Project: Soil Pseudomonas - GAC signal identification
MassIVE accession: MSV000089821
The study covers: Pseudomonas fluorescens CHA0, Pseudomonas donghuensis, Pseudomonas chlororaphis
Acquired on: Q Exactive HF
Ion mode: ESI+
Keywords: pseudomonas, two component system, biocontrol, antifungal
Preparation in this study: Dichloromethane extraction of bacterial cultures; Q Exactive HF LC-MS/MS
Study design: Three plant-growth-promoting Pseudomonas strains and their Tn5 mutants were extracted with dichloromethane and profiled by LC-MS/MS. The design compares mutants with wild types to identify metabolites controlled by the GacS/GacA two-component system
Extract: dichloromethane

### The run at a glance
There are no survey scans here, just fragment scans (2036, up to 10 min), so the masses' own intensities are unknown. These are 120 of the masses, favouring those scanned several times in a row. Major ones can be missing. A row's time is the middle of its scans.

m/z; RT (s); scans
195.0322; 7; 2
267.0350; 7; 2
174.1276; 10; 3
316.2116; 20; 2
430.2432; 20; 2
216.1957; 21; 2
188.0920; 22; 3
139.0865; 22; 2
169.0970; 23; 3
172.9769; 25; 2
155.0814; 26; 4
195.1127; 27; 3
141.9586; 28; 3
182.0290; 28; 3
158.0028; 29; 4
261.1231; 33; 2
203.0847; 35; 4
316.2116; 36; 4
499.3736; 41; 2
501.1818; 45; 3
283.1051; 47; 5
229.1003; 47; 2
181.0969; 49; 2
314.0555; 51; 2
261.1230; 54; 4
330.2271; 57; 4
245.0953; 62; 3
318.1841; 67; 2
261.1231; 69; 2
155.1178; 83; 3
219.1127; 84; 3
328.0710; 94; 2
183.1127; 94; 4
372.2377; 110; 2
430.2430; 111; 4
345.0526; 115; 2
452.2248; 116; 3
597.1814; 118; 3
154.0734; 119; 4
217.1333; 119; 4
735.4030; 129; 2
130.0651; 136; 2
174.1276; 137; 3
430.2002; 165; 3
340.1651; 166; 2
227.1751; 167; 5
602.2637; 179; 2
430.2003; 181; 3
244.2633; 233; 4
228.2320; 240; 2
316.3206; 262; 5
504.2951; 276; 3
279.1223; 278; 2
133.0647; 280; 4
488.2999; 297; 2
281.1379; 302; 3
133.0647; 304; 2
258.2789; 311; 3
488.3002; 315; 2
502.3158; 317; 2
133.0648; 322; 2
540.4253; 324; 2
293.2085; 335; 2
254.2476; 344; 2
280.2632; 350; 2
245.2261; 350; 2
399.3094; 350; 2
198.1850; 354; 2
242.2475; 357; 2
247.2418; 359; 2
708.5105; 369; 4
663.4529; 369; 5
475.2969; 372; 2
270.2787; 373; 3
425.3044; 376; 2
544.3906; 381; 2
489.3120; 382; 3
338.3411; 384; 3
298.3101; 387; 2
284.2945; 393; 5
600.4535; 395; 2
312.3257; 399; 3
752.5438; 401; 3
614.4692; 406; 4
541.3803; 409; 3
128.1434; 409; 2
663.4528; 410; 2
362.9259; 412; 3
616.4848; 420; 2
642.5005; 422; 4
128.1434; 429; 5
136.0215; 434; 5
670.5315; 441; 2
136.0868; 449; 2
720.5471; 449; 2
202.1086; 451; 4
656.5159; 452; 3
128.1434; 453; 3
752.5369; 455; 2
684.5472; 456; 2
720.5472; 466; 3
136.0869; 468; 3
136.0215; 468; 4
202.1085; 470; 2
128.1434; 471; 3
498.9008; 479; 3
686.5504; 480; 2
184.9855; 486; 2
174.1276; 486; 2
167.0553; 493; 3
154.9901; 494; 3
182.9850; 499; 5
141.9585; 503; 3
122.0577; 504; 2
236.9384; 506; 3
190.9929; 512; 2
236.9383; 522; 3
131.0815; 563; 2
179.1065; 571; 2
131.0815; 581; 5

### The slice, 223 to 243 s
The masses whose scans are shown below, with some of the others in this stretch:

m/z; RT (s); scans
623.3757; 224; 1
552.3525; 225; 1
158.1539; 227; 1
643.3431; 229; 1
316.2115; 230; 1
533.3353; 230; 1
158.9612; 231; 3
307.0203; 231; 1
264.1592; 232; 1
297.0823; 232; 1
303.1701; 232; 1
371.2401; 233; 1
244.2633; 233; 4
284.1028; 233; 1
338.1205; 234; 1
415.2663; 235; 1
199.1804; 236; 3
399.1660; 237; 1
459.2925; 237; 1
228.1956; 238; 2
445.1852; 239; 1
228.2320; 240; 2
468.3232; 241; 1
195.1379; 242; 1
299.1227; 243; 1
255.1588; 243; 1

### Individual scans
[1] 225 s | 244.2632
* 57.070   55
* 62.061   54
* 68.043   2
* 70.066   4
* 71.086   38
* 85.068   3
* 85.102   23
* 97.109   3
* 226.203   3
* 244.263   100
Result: C15H34NO+; most likely C15H33NO as [M+H]+. No structure assigned.
Fragment ions:
  57.070 C4H9+
  62.061 C2H8NO+
  70.066 C4H8N+
  71.086 C5H11+
  85.102 C6H13+
  244.263 C15H34NO+ (precursor)
Structure candidates for C15H33NO [M+H]+, most likely first:
  2-(tridecan-2-ylamino)ethanol, CCCCCCCCCCCC(C)NCCO 0.16
  something else 0.84

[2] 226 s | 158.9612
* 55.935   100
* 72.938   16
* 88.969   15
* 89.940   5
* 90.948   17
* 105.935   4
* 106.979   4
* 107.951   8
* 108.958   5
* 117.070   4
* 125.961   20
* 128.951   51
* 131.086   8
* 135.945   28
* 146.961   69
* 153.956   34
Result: Reads as inorganic or metal-containing ion.

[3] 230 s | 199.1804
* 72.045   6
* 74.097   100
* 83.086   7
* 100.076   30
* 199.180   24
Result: C11H23N2O+; most likely C11H22N2O as [M+H]+. No structure assigned. Class: Organic carbonic acids and derivatives.
Fragment ions:
  72.045 C3H6NO+
  74.097 C4H12N+
  83.086 C6H11+
  100.076 C5H10NO+
  199.180 C11H23N2O+ (precursor)
Structure candidates for C11H22N2O [M+H]+, most likely first:
  3-cyclohexyl-1,1-diethylurea, CCN(CC)C(=O)NC1CCCCC1 0.20
  something else 0.80

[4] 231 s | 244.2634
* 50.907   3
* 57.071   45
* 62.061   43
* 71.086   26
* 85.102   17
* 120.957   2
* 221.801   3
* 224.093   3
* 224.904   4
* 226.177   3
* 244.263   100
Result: C15H34NO+; most likely C15H33NO as [M+H]+. No structure assigned.
Fragment ions:
  57.071 C4H9+
  62.061 C2H8NO+
  71.086 C5H11+
  85.102 C6H13+
  244.263 C15H34NO+ (precursor)
Structure candidates for C15H33NO [M+H]+, most likely first:
  2-(tridecan-2-ylamino)ethanol, CCCCCCCCCCCC(C)NCCO 0.16
  something else 0.84

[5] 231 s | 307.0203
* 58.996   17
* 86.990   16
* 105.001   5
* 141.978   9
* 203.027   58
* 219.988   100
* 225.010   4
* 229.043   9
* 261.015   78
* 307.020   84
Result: [M+H]+ of C13H10N2O3S2; best candidate, uncertain: O=C(O)C1CSC(c2csc(-c3ccccc3O)n2)=N1. Class: Carboxylic acids and derivatives.
Fragment ions:
  58.996 C2H3S+
  86.990 C3H3OS+
  105.001 C3H5O2S+
  141.978 C5H4NS2+
  203.027 C10H7N2OS+
  219.988 C10H6NOS2+
  229.043 C12H9N2OS+
  261.015 C12H9N2OS2+
  307.020 C13H11N2O3S2+ (precursor)
Structure candidates for C13H10N2O3S2 [M+H]+, most likely first:
  O=C(O)C1CSC(c2csc(-c3ccccc3O)n2)=N1 0.54
  C=COc1ccc2nc(C3=NC(C(=O)O)CS3)sc2c1 0.06
  O=C(O)C1CSC(C=Cc2nc3ccc(O)cc3s2)=N1 0.03
  something else 0.37

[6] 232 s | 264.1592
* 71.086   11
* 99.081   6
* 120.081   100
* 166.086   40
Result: C15H22NO3+; most likely C15H21NO3 as [M+H]+. No structure assigned. Class: Carboxylic acids and derivatives.
Fragment ions:
  71.086 C5H11+
  99.081 C6H11O+
  120.081 C8H10N+
  166.086 C9H12NO2+
Structure candidates for C15H21NO3 [M+H]+, most likely first:
  Phe-C6:0, CCCCCC(=O)NC(Cc1ccccc1)C(=O)O 0.10
  2-(4-methylpentanoylamino)-3-phenylpropanoic acid, CC(C)CCC(=O)NC(Cc1ccccc1)C(=O)O 0.07
  something else 0.83

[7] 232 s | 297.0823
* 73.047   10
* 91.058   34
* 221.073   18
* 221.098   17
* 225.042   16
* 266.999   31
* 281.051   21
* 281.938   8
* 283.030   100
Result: Likely iron adduct ion: FeC10H25O4S+.

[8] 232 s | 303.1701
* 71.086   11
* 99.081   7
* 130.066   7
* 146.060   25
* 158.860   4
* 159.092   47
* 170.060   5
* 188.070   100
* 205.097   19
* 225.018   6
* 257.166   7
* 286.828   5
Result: C17H23N2O3+; most likely C17H22N2O3 as [M+H]+. No structure assigned. Class: Carboxylic acids and derivatives.
Fragment ions:
  71.086 C5H11+
  99.081 C6H11O+
  130.066 C9H8N+
  146.060 C9H8NO+
  159.092 C10H11N2+
  170.060 C11H8NO+
  188.070 C11H10NO2+
  205.097 C11H13N2O2+
  257.166 C16H21N2O+
Structure candidates for C17H22N2O3 [M+H]+, most likely first:
  2-(hexanoylamino)-3-(1H-indol-3-yl)propanoic acid, CCCCCC(=O)NC(Cc1c[nH]c2ccccc12)C(=O)O (in silico) 0.09
  3-(1H-indol-3-yl)-2-(3-methylpentanoylamino)propanoic acid, CCC(C)CC(=O)NC(Cc1c[nH]c2ccccc12)C(=O)O 0.08
  CC(C)C(C)C(=O)NC(Cc1c[nH]c2ccccc12)C(=O)O 0.07
  something else 0.76

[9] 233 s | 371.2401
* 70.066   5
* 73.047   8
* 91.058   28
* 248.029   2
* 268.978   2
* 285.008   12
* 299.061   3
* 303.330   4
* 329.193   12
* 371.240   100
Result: Likely calcium adduct ion: CaC18H39N2OS+.

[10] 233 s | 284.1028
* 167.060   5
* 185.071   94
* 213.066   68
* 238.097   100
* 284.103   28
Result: C15H14N3O3+; most likely C15H13N3O3 as [M+H]+. No structure assigned.
Fragment ions:
  167.060 C11H7N2+
  185.071 C11H9N2O+
  213.066 C12H9N2O2+
  238.097 C14H12N3O+
  284.103 C15H14N3O3+ (precursor)
Structure candidates for C15H13N3O3 [M+H]+, most likely first:
  2-(9H-pyrido[3,4-b]indole-3-carbonylamino)propanoic acid, CC(NC(=O)c1cc2c(cn1)[nH]c1ccccc12)C(=O)O 0.29
  CC(NC(=O)c1nccc2c1[nH]c1ccccc12)C(=O)O (in silico) 0.15
  something else 0.56

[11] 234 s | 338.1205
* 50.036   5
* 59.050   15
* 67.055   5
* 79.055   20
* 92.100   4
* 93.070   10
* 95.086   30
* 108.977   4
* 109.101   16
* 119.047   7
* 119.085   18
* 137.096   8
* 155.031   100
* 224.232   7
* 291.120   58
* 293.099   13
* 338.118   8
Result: C14H21NNaO7+; most likely C14H21NO7 as [M+Na]+. No structure assigned.
Fragment ions:
  59.050 C3H7O+
  67.055 C5H7+
  79.055 C6H7+
  93.070 C7H9+
  95.086 C7H11+
  109.101 C8H13+
  119.047 C6H8NaO+
  119.085 C9H11+
  137.096 C9H13O+
  155.031 C5H8NaO4+
  338.118 C14H21NNaO7+ (precursor)

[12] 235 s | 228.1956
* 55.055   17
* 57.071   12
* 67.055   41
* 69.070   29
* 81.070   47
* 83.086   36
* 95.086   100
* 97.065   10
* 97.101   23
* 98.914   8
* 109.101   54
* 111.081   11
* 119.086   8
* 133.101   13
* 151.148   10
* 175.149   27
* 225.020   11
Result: Ion formula C13H26NO2+; adduct and structure open.
Fragment ions:
  55.055 C4H7+
  57.071 C4H9+
  67.055 C5H7+
  69.070 C5H9+
  81.070 C6H9+
  83.086 C6H11+
  95.086 C7H11+
  97.065 C6H9O+
  97.101 C7H13+
  109.101 C8H13+
  111.081 C7H11O+
  119.086 C9H11+
  133.101 C10H13+
  151.148 C11H19+
  175.149 C13H19+

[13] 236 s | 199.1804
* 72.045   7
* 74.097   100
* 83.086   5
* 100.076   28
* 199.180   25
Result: C11H23N2O+; most likely C11H22N2O as [M+H]+. No structure assigned. Class: Organic carbonic acids and derivatives.
Fragment ions:
  72.045 C3H6NO+
  74.097 C4H12N+
  83.086 C6H11+
  100.076 C5H10NO+
  199.180 C11H23N2O+ (precursor)
Structure candidates for C11H22N2O [M+H]+, most likely first:
  3-cyclohexyl-1,1-diethylurea, CCN(CC)C(=O)NC1CCCCC1 0.20
  something else 0.80

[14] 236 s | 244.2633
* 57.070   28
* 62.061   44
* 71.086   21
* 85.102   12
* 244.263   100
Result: C15H34NO+; most likely C15H33NO as [M+H]+. No structure assigned.
Fragment ions:
  57.070 C4H9+
  62.061 C2H8NO+
  71.086 C5H11+
  85.102 C6H13+
  244.263 C15H34NO+ (precursor)
Structure candidates for C15H33NO [M+H]+, most likely first:
  2-(tridecan-2-ylamino)ethanol, CCCCCCCCCCCC(C)NCCO 0.16
  something else 0.84

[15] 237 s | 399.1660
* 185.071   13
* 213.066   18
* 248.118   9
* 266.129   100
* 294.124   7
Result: C20H23N4O5+; most likely C20H22N4O5 as [M+H]+. No structure assigned.
Fragment ions:
  185.071 C11H9N2O+
  213.066 C12H9N2O2+
  248.118 C16H14N3+
  266.129 C16H16N3O+
  294.124 C17H16N3O2+
Structure candidates for C20H22N4O5 [M+H]+, most likely first:
  CC(C)C(NC(=O)c1cc2c(cn1)[nH]c1ccccc12)C(=O)NC(CO)C(=O)O (in silico) 0.21
  something else 0.79

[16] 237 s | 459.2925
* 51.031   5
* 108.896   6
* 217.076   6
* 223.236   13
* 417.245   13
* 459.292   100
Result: Tentative composition C22H44NaO8+.

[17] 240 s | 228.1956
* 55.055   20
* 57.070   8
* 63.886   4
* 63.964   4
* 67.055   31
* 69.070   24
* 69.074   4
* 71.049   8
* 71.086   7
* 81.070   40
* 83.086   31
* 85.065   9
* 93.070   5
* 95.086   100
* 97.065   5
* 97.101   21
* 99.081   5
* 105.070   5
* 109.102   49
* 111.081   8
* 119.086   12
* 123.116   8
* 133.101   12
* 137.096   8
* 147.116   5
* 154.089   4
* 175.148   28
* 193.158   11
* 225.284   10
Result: Ion formula C13H26NO2+; adduct and structure open.
Fragment ions:
  55.055 C4H7+
  57.070 C4H9+
  67.055 C5H7+
  69.070 C5H9+
  71.049 C4H7O+
  71.086 C5H11+
  81.070 C6H9+
  83.086 C6H11+
  85.065 C5H9O+
  93.070 C7H9+
  95.086 C7H11+
  97.065 C6H9O+
  97.101 C7H13+
  99.081 C6H11O+
  105.070 C8H9+
  109.102 C8H13+
  111.081 C7H11O+
  119.086 C9H11+
  123.116 C9H15+
  133.101 C10H13+
  147.116 C11H15+
  175.148 C13H19+
  193.158 C13H21O+

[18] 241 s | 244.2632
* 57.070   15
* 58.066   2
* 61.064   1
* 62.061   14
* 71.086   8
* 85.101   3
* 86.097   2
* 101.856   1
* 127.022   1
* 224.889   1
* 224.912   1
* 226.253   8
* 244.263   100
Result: C15H34NO+; most likely C15H33NO as [M+H]+. No structure assigned.
Fragment ions:
  57.070 C4H9+
  58.066 C3H8N+
  61.064 C3H9O+
  62.061 C2H8NO+
  71.086 C5H11+
  85.101 C6H13+
  86.097 C5H12N+
  226.253 C15H32N+
  244.263 C15H34NO+ (precursor)
Structure candidates for C15H33NO [M+H]+, most likely first:
  2-(tridecan-2-ylamino)ethanol, CCCCCCCCCCCC(C)NCCO 0.15
  something else 0.85

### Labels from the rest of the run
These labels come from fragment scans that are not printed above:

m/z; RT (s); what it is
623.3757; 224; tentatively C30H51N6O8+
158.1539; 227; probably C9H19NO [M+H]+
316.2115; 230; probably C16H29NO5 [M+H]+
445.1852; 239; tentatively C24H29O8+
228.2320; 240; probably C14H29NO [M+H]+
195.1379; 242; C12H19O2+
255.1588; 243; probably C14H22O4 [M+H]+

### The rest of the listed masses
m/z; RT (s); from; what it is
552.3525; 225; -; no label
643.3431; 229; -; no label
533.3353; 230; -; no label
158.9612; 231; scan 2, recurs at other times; probably an inorganic or metal-containing ion (perhaps background, or a peak's tail)
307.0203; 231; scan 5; tentatively O=C(O)C1CSC(c2csc(-c3ccccc3O)n2)=N1, C13H10N2O3S2 [M+H]+
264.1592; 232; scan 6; probably C15H21NO3 [M+H]+
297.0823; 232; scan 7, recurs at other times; probably an iron adduct ion (perhaps background, or a peak's tail)
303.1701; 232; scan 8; probably C17H22N2O3 [M+H]+
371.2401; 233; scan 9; probably a calcium adduct ion
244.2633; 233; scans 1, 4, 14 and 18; probably C15H33NO [M+H]+
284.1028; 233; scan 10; probably C15H13N3O3 [M+H]+
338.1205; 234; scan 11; probably C14H21NO7 [M+Na]+
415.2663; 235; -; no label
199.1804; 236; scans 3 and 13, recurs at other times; probably C11H22N2O [M+H]+ (perhaps background, or a peak's tail)
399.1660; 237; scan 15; probably C20H22N4O5 [M+H]+
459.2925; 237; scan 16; tentatively C22H44NaO8+
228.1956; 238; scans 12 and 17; C13H26NO2+
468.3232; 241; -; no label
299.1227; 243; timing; probably [M+2Na-H]+ of the molecule that gives 255.1588 (C14H22O4)

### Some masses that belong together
- At 243 s, 2 masses probably come from one molecule, C14H22O4: 255.1588 [M+H]+ and 299.1227 [M+2Na-H]+.